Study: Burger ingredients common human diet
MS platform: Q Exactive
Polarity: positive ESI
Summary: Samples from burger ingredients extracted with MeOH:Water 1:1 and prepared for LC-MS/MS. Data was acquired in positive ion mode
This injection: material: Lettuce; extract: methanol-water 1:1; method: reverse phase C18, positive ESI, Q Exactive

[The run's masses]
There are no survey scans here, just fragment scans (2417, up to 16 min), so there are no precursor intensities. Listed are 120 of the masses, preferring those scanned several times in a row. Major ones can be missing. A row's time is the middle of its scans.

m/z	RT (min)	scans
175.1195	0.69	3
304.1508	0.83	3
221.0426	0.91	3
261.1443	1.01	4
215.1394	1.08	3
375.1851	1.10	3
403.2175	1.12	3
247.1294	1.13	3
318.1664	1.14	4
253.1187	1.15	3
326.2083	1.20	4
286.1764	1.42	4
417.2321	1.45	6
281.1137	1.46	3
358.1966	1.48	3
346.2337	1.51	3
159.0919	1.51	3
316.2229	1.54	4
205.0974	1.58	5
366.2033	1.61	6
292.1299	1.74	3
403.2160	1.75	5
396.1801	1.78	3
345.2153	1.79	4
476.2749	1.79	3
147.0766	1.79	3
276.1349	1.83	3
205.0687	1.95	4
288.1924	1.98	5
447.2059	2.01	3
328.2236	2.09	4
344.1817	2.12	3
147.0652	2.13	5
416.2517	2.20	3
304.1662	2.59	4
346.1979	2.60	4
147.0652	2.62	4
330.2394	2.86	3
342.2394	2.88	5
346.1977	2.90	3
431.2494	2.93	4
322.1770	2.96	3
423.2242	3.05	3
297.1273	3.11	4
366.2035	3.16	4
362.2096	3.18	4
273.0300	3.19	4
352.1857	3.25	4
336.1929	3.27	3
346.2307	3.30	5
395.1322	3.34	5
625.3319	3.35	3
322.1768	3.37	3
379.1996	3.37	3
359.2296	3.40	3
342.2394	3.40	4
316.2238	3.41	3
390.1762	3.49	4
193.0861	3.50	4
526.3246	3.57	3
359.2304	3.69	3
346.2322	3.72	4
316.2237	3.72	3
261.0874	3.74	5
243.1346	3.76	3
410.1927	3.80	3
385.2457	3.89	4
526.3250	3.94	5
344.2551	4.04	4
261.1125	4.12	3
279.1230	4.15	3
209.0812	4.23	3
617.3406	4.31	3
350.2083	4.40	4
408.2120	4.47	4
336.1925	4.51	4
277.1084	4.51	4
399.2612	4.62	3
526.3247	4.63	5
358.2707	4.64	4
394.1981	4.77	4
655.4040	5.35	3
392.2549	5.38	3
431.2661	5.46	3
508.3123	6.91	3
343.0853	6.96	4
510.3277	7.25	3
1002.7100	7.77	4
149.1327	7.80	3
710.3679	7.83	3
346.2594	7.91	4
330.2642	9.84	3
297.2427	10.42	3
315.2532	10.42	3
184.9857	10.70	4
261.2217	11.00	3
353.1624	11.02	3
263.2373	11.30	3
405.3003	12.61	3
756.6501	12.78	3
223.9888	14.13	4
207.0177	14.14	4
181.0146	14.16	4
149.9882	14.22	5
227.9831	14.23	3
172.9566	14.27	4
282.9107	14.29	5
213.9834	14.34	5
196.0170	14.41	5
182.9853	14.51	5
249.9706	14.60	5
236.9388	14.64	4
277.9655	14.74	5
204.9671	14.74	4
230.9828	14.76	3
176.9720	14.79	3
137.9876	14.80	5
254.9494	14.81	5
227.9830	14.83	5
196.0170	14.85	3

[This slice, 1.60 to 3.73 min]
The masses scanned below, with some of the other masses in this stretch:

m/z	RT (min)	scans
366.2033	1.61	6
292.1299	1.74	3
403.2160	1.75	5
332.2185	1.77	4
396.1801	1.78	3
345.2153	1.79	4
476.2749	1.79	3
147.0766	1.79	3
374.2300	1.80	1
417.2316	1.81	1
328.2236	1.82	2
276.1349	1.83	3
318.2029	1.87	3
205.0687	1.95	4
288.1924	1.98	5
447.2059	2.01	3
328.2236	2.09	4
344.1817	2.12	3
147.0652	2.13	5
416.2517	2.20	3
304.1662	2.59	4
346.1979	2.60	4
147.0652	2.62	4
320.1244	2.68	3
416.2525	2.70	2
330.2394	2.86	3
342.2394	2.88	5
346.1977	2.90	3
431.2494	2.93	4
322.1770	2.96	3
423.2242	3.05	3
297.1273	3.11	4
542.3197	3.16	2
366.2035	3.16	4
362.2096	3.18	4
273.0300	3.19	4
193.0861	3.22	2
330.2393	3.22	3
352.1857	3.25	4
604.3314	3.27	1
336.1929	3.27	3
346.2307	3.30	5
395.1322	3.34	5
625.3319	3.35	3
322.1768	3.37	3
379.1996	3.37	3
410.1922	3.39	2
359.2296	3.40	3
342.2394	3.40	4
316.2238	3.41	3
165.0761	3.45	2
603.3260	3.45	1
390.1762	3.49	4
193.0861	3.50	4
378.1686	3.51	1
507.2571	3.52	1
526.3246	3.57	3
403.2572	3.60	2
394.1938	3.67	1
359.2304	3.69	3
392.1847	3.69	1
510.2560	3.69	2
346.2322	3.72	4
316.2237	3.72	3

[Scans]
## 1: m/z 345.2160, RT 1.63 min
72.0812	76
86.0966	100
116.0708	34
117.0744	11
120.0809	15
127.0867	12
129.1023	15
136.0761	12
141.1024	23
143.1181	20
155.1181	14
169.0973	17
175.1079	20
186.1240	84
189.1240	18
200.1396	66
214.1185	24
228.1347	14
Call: Small ions: 169.0973 C8H13N2O2+, 155.1181 C8H15N2O+, 143.1181 C7H15N2O+, 141.1024 C7H13N2O+, 136.0761 C8H10NO+, 129.1023 C6H13N2O+, 127.0867 C6H11N2O+, 120.0809 C8H10N+, 116.0708 C5H10NO2+, 86.0966 C5H12N+, 72.0812 C4H10N+. Possible markers: 120.0809 (phenylalanine immonium), 86.0966 (leucine or isoleucine immonium). No confident formula. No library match.

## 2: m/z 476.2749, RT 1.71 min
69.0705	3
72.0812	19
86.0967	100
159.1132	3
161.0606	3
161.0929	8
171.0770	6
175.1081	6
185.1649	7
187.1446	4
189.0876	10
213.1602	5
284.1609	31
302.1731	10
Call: Small ions: 171.0770 C7H11N2O3+, 161.0929 C6H13N2O3+, 86.0967 C5H12N+, 72.0812 C4H10N+. Possible markers: 86.0967 (leucine or isoleucine immonium). No confident formula. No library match.

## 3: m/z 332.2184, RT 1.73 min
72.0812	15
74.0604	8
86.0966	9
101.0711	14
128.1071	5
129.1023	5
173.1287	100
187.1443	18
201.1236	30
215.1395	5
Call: C15H30N3O5+; most likely C15H29N3O5 as [M+H]+. No structure assigned. (p = 0.99).
Ranked candidates for C15H29N3O5 [M+H]+: Thr-Val-Leu, CC(C)CC(NC(=O)C(NC(=O)C(N)C(C)O)C(C)C)C(=O)O: 20%; Thr-Val-Ile, CCC(C)C(NC(=O)C(NC(=O)C(N)C(C)O)C(C)C)C(=O)O: 14%; none of these: 66%
Peak assignments: 215.1395 C10H19N2O3+; 201.1236 C9H17N2O3+; 187.1443 C9H19N2O2+; 173.1287 C8H17N2O2+; 129.1023 C6H13N2O+; 128.1071 C7H14NO+; 101.0711 C4H9N2O+; 86.0966 C5H12N+; 74.0604 C3H8NO+; 72.0812 C4H10N+

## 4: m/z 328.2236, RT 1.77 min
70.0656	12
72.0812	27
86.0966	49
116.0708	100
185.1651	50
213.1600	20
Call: C16H30N3O4+; most likely C16H29N3O4 as [M+H]+. No structure assigned. (p = 0.99). Class: Carboxylic acids and derivatives.
Ranked candidates for C16H29N3O4 [M+H]+: Ile-Val-Pro, CCC(C)C(N)C(=O)NC(C(=O)N1CCCC1C(=O)O)C(C)C: 10%; Val-Ile-Pro, CCC(C)C(NC(=O)C(N)C(C)C)C(=O)N1CCCC1C(=O)O: 8%; Leu-Val-Pro, CC(C)CC(N)C(=O)NC(C(=O)N1CCCC1C(=O)O)C(C)C: 6%; Val-Leu-Pro, CC(C)CC(NC(=O)C(N)C(C)C)C(=O)N1CCCC1C(=O)O: 4%; none of these: 72%
Peak assignments: 213.1600 C11H21N2O2+; 185.1651 C10H21N2O+; 116.0708 C5H10NO2+; 86.0966 C5H12N+; 72.0812 C4H10N+; 70.0656 C4H8N+

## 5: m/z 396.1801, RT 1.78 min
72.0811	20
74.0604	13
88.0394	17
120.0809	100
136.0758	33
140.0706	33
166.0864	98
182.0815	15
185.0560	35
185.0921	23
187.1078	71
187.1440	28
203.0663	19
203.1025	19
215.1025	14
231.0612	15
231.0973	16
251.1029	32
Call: Ranked ion formulas (unconfirmed): C15H30N3O7S+, score 0.55. Under C15H30N3O7S+: fragments: 251.1029 C12H15N2O4+, 231.0973 C9H15N2O5+, 231.0612 C8H11N2O6+, 215.1025 C9H15N2O4+, 203.1025 C8H15N2O4+, 203.0663 C7H11N2O5+, 187.1440 C9H19N2O2+, 187.1078 C8H15N2O3+, 185.0921 C8H13N2O3+, 185.0560 C7H9N2O4+, 182.0815 C9H12NO3+, 166.0864 C9H12NO2+, 140.0706 C7H10NO2+, 136.0758 C8H10NO+, 120.0809 C8H10N+, 88.0394 C3H6NO2+, 74.0604 C3H8NO+, 72.0811 C4H10N+. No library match.

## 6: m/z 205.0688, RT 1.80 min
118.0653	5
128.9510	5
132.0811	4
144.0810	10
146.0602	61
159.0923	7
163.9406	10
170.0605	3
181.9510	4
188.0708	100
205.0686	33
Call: Tentative composition C6H14NaO6+. Some main peaks are unassigned, so the spectrum may be mixed.

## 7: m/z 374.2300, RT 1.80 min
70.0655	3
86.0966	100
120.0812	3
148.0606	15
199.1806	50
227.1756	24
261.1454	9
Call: [M+H]+ of C17H31N3O6; a weak lead is Ile-Ile-Glu, CCC(C)C(N)C(=O)NC(C(=O)NC(CCC(=O)O)C(=O)O)C(C)CC or something close to it. (p = 0.51).
Ranked candidates for C17H31N3O6 [M+H]+: Ile-Ile-Glu, CCC(C)C(N)C(=O)NC(C(=O)NC(CCC(=O)O)C(=O)O)C(C)CC: 17%; Leu-Leu-Glu, CC(C)CC(N)C(=O)NC(CC(C)C)C(=O)NC(CCC(=O)O)C(=O)O: 10%; Ile-Leu-Glu, CCC(C)C(N)C(=O)NC(CC(C)C)C(=O)NC(CCC(=O)O)C(=O)O: 7%; Leu-Ile-Glu, CCC(C)C(NC(=O)C(N)CC(C)C)C(=O)NC(CCC(=O)O)C(=O)O: 5%; none of these: 61%
Peak assignments: 261.1454 C11H21N2O5+; 227.1756 C12H23N2O2+; 199.1806 C11H23N2O+; 148.0606 C5H10NO4+; 86.0966 C5H12N+

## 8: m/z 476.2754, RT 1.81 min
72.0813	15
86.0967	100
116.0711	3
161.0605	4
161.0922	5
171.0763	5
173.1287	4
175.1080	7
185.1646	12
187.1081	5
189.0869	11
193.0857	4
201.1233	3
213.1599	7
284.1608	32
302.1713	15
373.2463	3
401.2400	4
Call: Small ions: 171.0763 C7H11N2O3+, 86.0967 C5H12N+, 72.0813 C4H10N+. Possible markers: 86.0967 (leucine or isoleucine immonium). Ranked ion formulas (unconfirmed): C25H38N3O6+, score 0.14. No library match.

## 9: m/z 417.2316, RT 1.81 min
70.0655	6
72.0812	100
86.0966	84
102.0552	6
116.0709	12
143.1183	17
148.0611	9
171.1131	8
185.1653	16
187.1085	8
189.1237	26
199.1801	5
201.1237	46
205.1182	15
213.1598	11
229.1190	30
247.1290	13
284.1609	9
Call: Small ions: 171.1131 C8H15N2O2+, 143.1183 C7H15N2O+, 116.0709 C5H10NO2+, 102.0552 C4H8NO2+, 86.0966 C5H12N+, 72.0812 C4H10N+, 70.0655 C4H8N+. Possible markers: 86.0966 (leucine or isoleucine immonium). No confident formula. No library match.

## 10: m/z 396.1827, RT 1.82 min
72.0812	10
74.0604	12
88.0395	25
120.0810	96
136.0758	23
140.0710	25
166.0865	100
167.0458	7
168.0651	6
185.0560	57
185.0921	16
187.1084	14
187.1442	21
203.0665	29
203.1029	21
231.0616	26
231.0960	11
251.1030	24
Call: Small ions: 140.0710 C7H10NO2+, 136.0758 C8H10NO+, 120.0810 C8H10N+, 88.0395 C3H6NO2+, 74.0604 C3H8NO+, 72.0812 C4H10N+. Possible markers: 136.0758 (tyrosine immonium), 120.0810 (phenylalanine immonium). No confident formula. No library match.

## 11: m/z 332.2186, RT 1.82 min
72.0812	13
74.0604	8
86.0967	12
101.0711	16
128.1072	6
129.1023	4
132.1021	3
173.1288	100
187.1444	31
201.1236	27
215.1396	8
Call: C15H30N3O5+; most likely C15H29N3O5 as [M+H]+. No structure assigned. (p = 0.99).
Ranked candidates for C15H29N3O5 [M+H]+: Thr-Val-Leu, CC(C)CC(NC(=O)C(NC(=O)C(N)C(C)O)C(C)C)C(=O)O: 20%; Thr-Val-Ile, CCC(C)C(NC(=O)C(NC(=O)C(N)C(C)O)C(C)C)C(=O)O: 14%; none of these: 66%
Peak assignments: 215.1396 C10H19N2O3+; 201.1236 C9H17N2O3+; 187.1444 C9H19N2O2+; 173.1288 C8H17N2O2+; 129.1023 C6H13N2O+; 128.1072 C7H14NO+; 101.0711 C4H9N2O+; 86.0967 C5H12N+; 74.0604 C3H8NO+; 72.0812 C4H10N+

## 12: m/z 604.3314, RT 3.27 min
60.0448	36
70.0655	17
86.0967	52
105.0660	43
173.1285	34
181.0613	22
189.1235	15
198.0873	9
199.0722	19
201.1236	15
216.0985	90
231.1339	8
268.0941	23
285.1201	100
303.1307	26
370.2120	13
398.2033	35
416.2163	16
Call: Small ions: 173.1285 C8H17N2O2+, 105.0660 C3H9N2O2+, 86.0967 C5H12N+, 70.0655 C4H8N+, 60.0448 C2H6NO+. Possible markers: 86.0967 (leucine or isoleucine immonium), 70.0655 (proline immonium). No confident formula. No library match.

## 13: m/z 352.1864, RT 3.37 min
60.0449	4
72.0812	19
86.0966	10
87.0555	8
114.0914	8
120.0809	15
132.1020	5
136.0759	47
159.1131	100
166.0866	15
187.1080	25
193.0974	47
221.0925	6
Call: C17H26N3O5+; most likely C17H25N3O5 as [M+H]+. No structure assigned. (p = 0.99).
Ranked candidates for C17H25N3O5 [M+H]+: Gly-Tyr-Ile, CCC(C)C(NC(=O)C(Cc1ccc(O)cc1)NC(=O)CN)C(=O)O: 12%; Gly-Tyr-Leu, CC(C)CC(NC(=O)C(Cc1ccc(O)cc1)NC(=O)CN)C(=O)O: 10%; none of these: 78%
Peak assignments: 221.0925 C11H13N2O3+; 193.0974 C10H13N2O2+; 187.1080 C8H15N2O3+; 166.0866 C9H12NO2+; 159.1131 C7H15N2O2+; 136.0759 C8H10NO+; 132.1020 C6H14NO2+; 120.0809 C8H10N+; 114.0914 C6H12NO+; 87.0555 C3H7N2O+; 86.0966 C5H12N+; 72.0812 C4H10N+; 60.0449 C2H6NO+

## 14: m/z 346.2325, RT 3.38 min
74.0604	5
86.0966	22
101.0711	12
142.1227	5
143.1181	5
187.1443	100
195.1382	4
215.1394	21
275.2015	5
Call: Level 4: C16H31N3O5 | [M+H]+.
Peak assignments: 215.1394 C10H19N2O3+; 195.1382 C12H19O2+; 187.1443 C9H19N2O2+; 143.1181 C7H15N2O+; 142.1227 C8H16NO+; 101.0711 C4H9N2O+; 86.0966 C5H12N+; 74.0604 C3H8NO+

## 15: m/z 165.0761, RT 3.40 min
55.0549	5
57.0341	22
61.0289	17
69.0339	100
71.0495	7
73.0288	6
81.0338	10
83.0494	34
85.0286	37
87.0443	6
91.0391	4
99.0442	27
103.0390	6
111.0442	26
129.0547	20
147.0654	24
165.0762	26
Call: Composition C6H13O5+; not identified further. (p = 1.00). Class: Organooxygen compounds.
Peak assignments: 165.0762 precursor; 147.0654 C6H11O4+ (H2O lost); 129.0547 C6H9O3+ (2 H2O lost); 111.0442 C6H7O2+ (3 H2O lost); 103.0390 C4H7O3+ (C2H6O2 lost); 99.0442 C5H7O2+; 91.0391 C3H7O3+ (C3H6O2 lost); 87.0443 C4H7O2+ (C2H6O3 lost); 85.0286 C4H5O2+; 83.0494 C5H7O+; 81.0338 C5H5O+; 73.0288 C3H5O2+ (C3H8O3 lost); 71.0495 C4H7O+ (C2H6O4 lost); 69.0339 C4H5O+; 61.0289 C2H5O2+; 57.0341 C3H5O+; 55.0549 C4H7+

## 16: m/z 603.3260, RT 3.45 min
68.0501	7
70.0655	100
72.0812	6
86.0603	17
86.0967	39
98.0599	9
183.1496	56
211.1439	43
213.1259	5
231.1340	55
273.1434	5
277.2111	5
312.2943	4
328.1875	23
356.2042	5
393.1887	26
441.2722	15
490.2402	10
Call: Mass differences fit C6H10O5 to 441.2722. Small ions: 98.0599 C5H8NO+, 86.0967 C5H12N+, 86.0603 C4H8NO+, 72.0812 C4H10N+, 70.0655 C4H8N+, 68.0501 C4H6N+. Possible markers: 86.0967 (leucine or isoleucine immonium), 70.0655 (proline immonium). Ranked ion formulas (unconfirmed): C30H48N2NaO9+, score 0.18. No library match.

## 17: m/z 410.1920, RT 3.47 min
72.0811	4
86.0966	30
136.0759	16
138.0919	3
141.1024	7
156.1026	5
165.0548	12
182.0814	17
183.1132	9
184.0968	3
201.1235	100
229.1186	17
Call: [M+H]+ of C19H27N3O7; a weak lead is Asp-Ile-Tyr, CCC(C)C(NC(=O)C(N)CC(=O)O)C(=O)NC(Cc1ccc(O)cc1)C(=O)O or something close to it. (p = 0.52). Class: Polypeptides.
Ranked candidates for C19H27N3O7 [M+H]+: Asp-Ile-Tyr, CCC(C)C(NC(=O)C(N)CC(=O)O)C(=O)NC(Cc1ccc(O)cc1)C(=O)O: 32%; Asp-Leu-Tyr, CC(C)CC(NC(=O)C(N)CC(=O)O)C(=O)NC(Cc1ccc(O)cc1)C(=O)O: 8%; none of these: 60%
Peak assignments: 229.1186 C10H17N2O4+; 201.1235 C9H17N2O3+; 183.1132 C9H15N2O2+; 182.0814 C9H12NO3+; 165.0548 C9H9O3+; 156.1026 C8H14NO2+; 141.1024 C7H13N2O+; 136.0759 C8H10NO+; 86.0966 C5H12N+

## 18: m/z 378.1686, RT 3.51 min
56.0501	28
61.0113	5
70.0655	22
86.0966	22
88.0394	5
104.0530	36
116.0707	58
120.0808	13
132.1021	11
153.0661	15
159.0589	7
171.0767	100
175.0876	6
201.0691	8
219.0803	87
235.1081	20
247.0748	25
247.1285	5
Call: C15H28N3O6S+; most likely C15H27N3O6S as [M+H]+. No structure assigned. (p = 0.94). Class: Polypeptides.
Ranked candidates for C15H27N3O6S [M+H]+: Asp-Met-Leu, CSCCC(NC(=O)C(N)CC(=O)O)C(=O)NC(CC(C)C)C(=O)O: 7%; Asp-Met-Ile, CCC(C)C(NC(=O)C(CCSC)NC(=O)C(N)CC(=O)O)C(=O)O: 3%; none of these: 90%
Peak assignments: 247.1285 C10H19N2O5+; 247.0748 C9H15N2O4S+; 235.1081 C12H15N2O3+; 219.0803 C8H15N2O3S+; 201.0691 C8H13N2O2S+; 175.0876 C10H11N2O+; 171.0767 C7H11N2O3+; 159.0589 C6H11N2OS+; 153.0661 C7H9N2O2+; 132.1021 C6H14NO2+; 120.0808 C8H10N+; 116.0707 C5H10NO2+; 104.0530 C4H10NS+; 88.0394 C3H6NO2+; 86.0966 C5H12N+; 70.0655 C4H8N+; 61.0113 C2H5S+; 56.0501 C3H6N+

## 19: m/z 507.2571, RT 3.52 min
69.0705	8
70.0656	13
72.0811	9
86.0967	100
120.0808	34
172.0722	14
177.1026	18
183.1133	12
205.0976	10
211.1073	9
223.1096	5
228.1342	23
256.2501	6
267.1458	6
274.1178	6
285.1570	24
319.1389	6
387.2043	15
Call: Small ions: 120.0808 C8H10N+, 86.0967 C5H12N+, 72.0811 C4H10N+, 70.0656 C4H8N+, 69.0705 C5H9+. Possible markers: 120.0808 (phenylalanine immonium), 86.0967 (leucine or isoleucine immonium). No confident formula. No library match.

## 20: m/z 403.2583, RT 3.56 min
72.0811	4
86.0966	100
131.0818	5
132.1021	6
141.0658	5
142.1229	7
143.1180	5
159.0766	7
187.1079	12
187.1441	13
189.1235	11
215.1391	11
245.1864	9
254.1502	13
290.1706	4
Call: Small ions: 159.0766 C6H11N2O3+, 142.1229 C8H16NO+, 141.0658 C6H9N2O2+, 132.1021 C6H14NO2+, 131.0818 C5H11N2O2+, 86.0966 C5H12N+. Possible markers: 86.0966 (leucine or isoleucine immonium). Ranked ion formulas (unconfirmed): C23H35N2O4+, score 0.09. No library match.

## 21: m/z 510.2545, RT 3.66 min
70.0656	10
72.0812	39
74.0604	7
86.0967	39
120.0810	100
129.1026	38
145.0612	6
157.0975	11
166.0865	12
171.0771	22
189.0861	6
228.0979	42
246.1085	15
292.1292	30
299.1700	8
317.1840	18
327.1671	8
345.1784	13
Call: C23H36N5O8+; most likely C23H35N5O8 as [M+H]+. No structure assigned. This scan alone may not settle the call. (p = 0.78).
Ranked candidates for C23H35N5O8 [M+H]+: CC(C)C(NC(=O)CNC(=O)C(NC(=O)C(N)CO)C(C)O)C(=O)NC(Cc1ccccc1)C(=O)O (in silico): 11%; none of these: 89%
Peak assignments: 327.1671 C14H23N4O5+; 299.1700 C12H27O8+; 292.1292 C14H18N3O4+; 246.1085 C9H16N3O5+; 228.0979 C9H14N3O4+; 171.0771 C7H11N2O3+; 166.0865 C9H12NO2+; 157.0975 C7H13N2O2+; 145.0612 C5H9N2O3+; 129.1026 C6H13N2O+; 120.0810 C8H10N+; 86.0967 C5H12N+; 74.0604 C3H8NO+; 72.0812 C4H10N+; 70.0656 C4H8N+

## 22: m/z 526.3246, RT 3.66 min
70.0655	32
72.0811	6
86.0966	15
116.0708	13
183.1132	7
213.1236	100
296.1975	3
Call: C25H44N5O7+; most likely C25H43N5O7 as [M+H]+. No structure assigned. (p = 0.97). Class: Polypeptides.
Ranked candidates for C25H43N5O7 [M+H]+: CCC(C)C(NC(=O)C(CO)NC(=O)C(N)CC(C)C)C(=O)N1CCCC1C(=O)N1CCCC1C(=O)O: 9%; CC(C)CC(NC(=O)C(NC(=O)C(N)C(C)C)C(C)O)C(=O)N1CCCC1C(=O)N1CCCC1C(=O)O (in silico): 8%; none of these: 83%
Peak assignments: 213.1236 C10H17N2O3+; 183.1132 C9H15N2O2+; 116.0708 C5H10NO2+; 86.0966 C5H12N+; 72.0811 C4H10N+; 70.0655 C4H8N+

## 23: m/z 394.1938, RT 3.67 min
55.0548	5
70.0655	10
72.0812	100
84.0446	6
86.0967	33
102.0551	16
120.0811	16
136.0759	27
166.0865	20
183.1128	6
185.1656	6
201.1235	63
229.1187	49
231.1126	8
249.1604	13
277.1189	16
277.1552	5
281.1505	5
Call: Small ions: 136.0759 C8H10NO+, 120.0811 C8H10N+, 102.0551 C4H8NO2+, 86.0967 C5H12N+, 84.0446 C4H6NO+, 72.0812 C4H10N+, 70.0655 C4H8N+. Possible markers: 136.0759 (tyrosine immonium), 120.0811 (phenylalanine immonium), 86.0967 (leucine or isoleucine immonium). No confident formula. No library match.

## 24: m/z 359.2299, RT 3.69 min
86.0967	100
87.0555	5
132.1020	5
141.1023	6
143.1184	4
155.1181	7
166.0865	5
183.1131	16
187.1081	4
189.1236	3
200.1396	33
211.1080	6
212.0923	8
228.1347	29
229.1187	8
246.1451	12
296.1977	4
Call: [M+H]+ of C16H30N4O5; a weak lead is Leu-Asn-Ile, CCC(C)C(NC(=O)C(CC(N)=O)NC(=O)C(N)CC(C)C)C(=O)O or something close to it. (p = 0.52).
Ranked candidates for C16H30N4O5 [M+H]+: Leu-Asn-Ile, CCC(C)C(NC(=O)C(CC(N)=O)NC(=O)C(N)CC(C)C)C(=O)O: 17%; Ile-Asn-Ile, CCC(C)C(N)C(=O)NC(CC(N)=O)C(=O)NC(C(=O)O)C(C)CC: 12%; Ile-Asn-Leu, CCC(C)C(N)C(=O)NC(CC(N)=O)C(=O)NC(CC(C)C)C(=O)O: 7%; Leu-Asn-Leu, CC(C)CC(N)C(=O)NC(CC(N)=O)C(=O)NC(CC(C)C)C(=O)O: 6%; none of these: 58%
Peak assignments: 246.1451 C10H20N3O4+; 229.1187 C10H17N2O4+; 228.1347 C10H18N3O3+; 212.0923 C10H14NO4+; 211.1080 C10H15N2O3+; 200.1396 C9H18N3O2+; 187.1081 C8H15N2O3+; 183.1131 C9H15N2O2+; 166.0865 C9H12NO2+; 155.1181 C8H15N2O+; 141.1023 C7H13N2O+; 132.1020 C6H14NO2+; 87.0555 C3H7N2O+; 86.0967 C5H12N+

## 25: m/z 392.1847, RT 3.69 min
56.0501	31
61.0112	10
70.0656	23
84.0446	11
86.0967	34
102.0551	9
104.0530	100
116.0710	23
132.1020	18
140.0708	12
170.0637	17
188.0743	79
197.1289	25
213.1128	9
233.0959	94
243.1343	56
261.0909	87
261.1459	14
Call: [M+H]+ of C16H29N3O6S; a weak lead is Met-Glu-Leu, CSCCC(N)C(=O)NC(CCC(=O)O)C(=O)NC(CC(C)C)C(=O)O or something close to it. (p = 0.51).
Ranked candidates for C16H29N3O6S [M+H]+: Met-Glu-Leu, CSCCC(N)C(=O)NC(CCC(=O)O)C(=O)NC(CC(C)C)C(=O)O: 8%; Met-Glu-Ile, CCC(C)C(NC(=O)C(CCC(=O)O)NC(=O)C(N)CCSC)C(=O)O: 6%; none of these: 86%
Peak assignments: 261.0909 C10H17N2O4S+; 243.1343 C11H19N2O4+; 233.0959 C9H17N2O3S+; 213.1128 C11H17O4+; 197.1289 C10H17N2O2+; 188.0743 C8H14NO2S+; 170.0637 C8H12NOS+; 140.0708 C7H10NO2+; 132.1020 C6H14NO2+; 116.0710 C5H10NO2+; 104.0530 C4H10NS+; 102.0551 C4H8NO2+; 86.0967 C5H12N+; 84.0446 C4H6NO+; 70.0656 C4H8N+; 61.0112 C2H5S+; 56.0501 C3H6N+

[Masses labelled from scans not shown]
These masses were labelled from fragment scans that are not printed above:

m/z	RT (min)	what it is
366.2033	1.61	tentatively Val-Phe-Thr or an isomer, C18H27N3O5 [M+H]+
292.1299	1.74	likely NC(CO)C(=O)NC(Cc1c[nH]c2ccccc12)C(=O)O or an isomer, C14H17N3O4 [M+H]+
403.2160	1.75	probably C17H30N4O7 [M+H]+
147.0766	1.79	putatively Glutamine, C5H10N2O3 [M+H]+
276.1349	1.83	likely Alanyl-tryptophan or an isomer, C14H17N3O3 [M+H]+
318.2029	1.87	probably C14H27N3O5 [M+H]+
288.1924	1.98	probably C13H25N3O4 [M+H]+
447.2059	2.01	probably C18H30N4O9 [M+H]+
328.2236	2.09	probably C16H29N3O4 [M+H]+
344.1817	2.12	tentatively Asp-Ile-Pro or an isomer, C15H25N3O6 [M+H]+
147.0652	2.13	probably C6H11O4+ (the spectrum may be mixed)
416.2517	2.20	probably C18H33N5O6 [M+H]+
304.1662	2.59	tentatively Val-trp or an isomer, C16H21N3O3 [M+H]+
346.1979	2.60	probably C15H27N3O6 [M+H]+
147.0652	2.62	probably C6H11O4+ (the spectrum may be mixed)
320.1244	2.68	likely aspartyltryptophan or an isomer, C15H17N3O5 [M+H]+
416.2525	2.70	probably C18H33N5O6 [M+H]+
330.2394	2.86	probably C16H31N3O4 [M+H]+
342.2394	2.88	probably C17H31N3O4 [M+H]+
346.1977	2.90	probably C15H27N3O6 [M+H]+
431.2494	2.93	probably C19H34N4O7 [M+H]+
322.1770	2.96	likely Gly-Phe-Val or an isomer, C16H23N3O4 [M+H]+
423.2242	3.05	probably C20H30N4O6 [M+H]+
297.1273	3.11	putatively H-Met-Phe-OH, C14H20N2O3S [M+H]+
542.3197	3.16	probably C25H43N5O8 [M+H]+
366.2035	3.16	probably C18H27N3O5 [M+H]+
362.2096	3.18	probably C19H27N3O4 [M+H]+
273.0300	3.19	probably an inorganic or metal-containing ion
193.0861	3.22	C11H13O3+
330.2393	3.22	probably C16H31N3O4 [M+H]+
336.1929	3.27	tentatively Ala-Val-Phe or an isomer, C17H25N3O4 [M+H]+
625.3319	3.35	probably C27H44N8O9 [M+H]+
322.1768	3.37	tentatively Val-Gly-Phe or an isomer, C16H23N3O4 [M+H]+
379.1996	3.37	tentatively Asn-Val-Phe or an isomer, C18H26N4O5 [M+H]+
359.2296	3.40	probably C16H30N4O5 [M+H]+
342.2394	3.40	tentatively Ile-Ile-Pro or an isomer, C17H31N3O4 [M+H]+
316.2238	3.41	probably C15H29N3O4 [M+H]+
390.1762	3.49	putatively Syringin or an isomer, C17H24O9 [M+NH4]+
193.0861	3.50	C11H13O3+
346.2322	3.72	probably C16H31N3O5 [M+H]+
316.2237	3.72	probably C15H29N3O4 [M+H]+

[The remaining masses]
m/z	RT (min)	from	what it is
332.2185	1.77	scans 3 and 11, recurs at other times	probably C15H29N3O5 [M+H]+ (perhaps background, or a peak's tail)
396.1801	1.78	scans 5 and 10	no label
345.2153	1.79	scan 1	no label
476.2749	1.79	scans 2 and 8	no label
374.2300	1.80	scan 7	tentatively Ile-Ile-Glu or an isomer, C17H31N3O6 [M+H]+
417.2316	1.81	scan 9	no label
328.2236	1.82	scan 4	probably C16H29N3O4 [M+H]+
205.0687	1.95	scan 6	tentatively C6H14NaO6+ (the spectrum may be mixed)
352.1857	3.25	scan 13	probably C17H25N3O5 [M+H]+
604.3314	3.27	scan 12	no label
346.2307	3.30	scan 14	probably C16H31N3O5 [M+H]+
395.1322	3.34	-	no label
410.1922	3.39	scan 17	tentatively Asp-Ile-Tyr or an isomer, C19H27N3O7 [M+H]+
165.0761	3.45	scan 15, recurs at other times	C6H13O5+ (perhaps background, or a peak's tail)
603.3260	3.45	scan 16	no label
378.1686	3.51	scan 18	probably C15H27N3O6S [M+H]+
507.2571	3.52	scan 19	no label
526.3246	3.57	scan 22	probably C25H43N5O7 [M+H]+
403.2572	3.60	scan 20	no label
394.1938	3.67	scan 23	no label
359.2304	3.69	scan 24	tentatively Leu-Asn-Ile or an isomer, C16H30N4O5 [M+H]+
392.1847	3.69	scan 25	tentatively Met-Glu-Leu or an isomer, C16H29N3O6S [M+H]+
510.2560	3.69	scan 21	probably C23H35N5O8 [M+H]+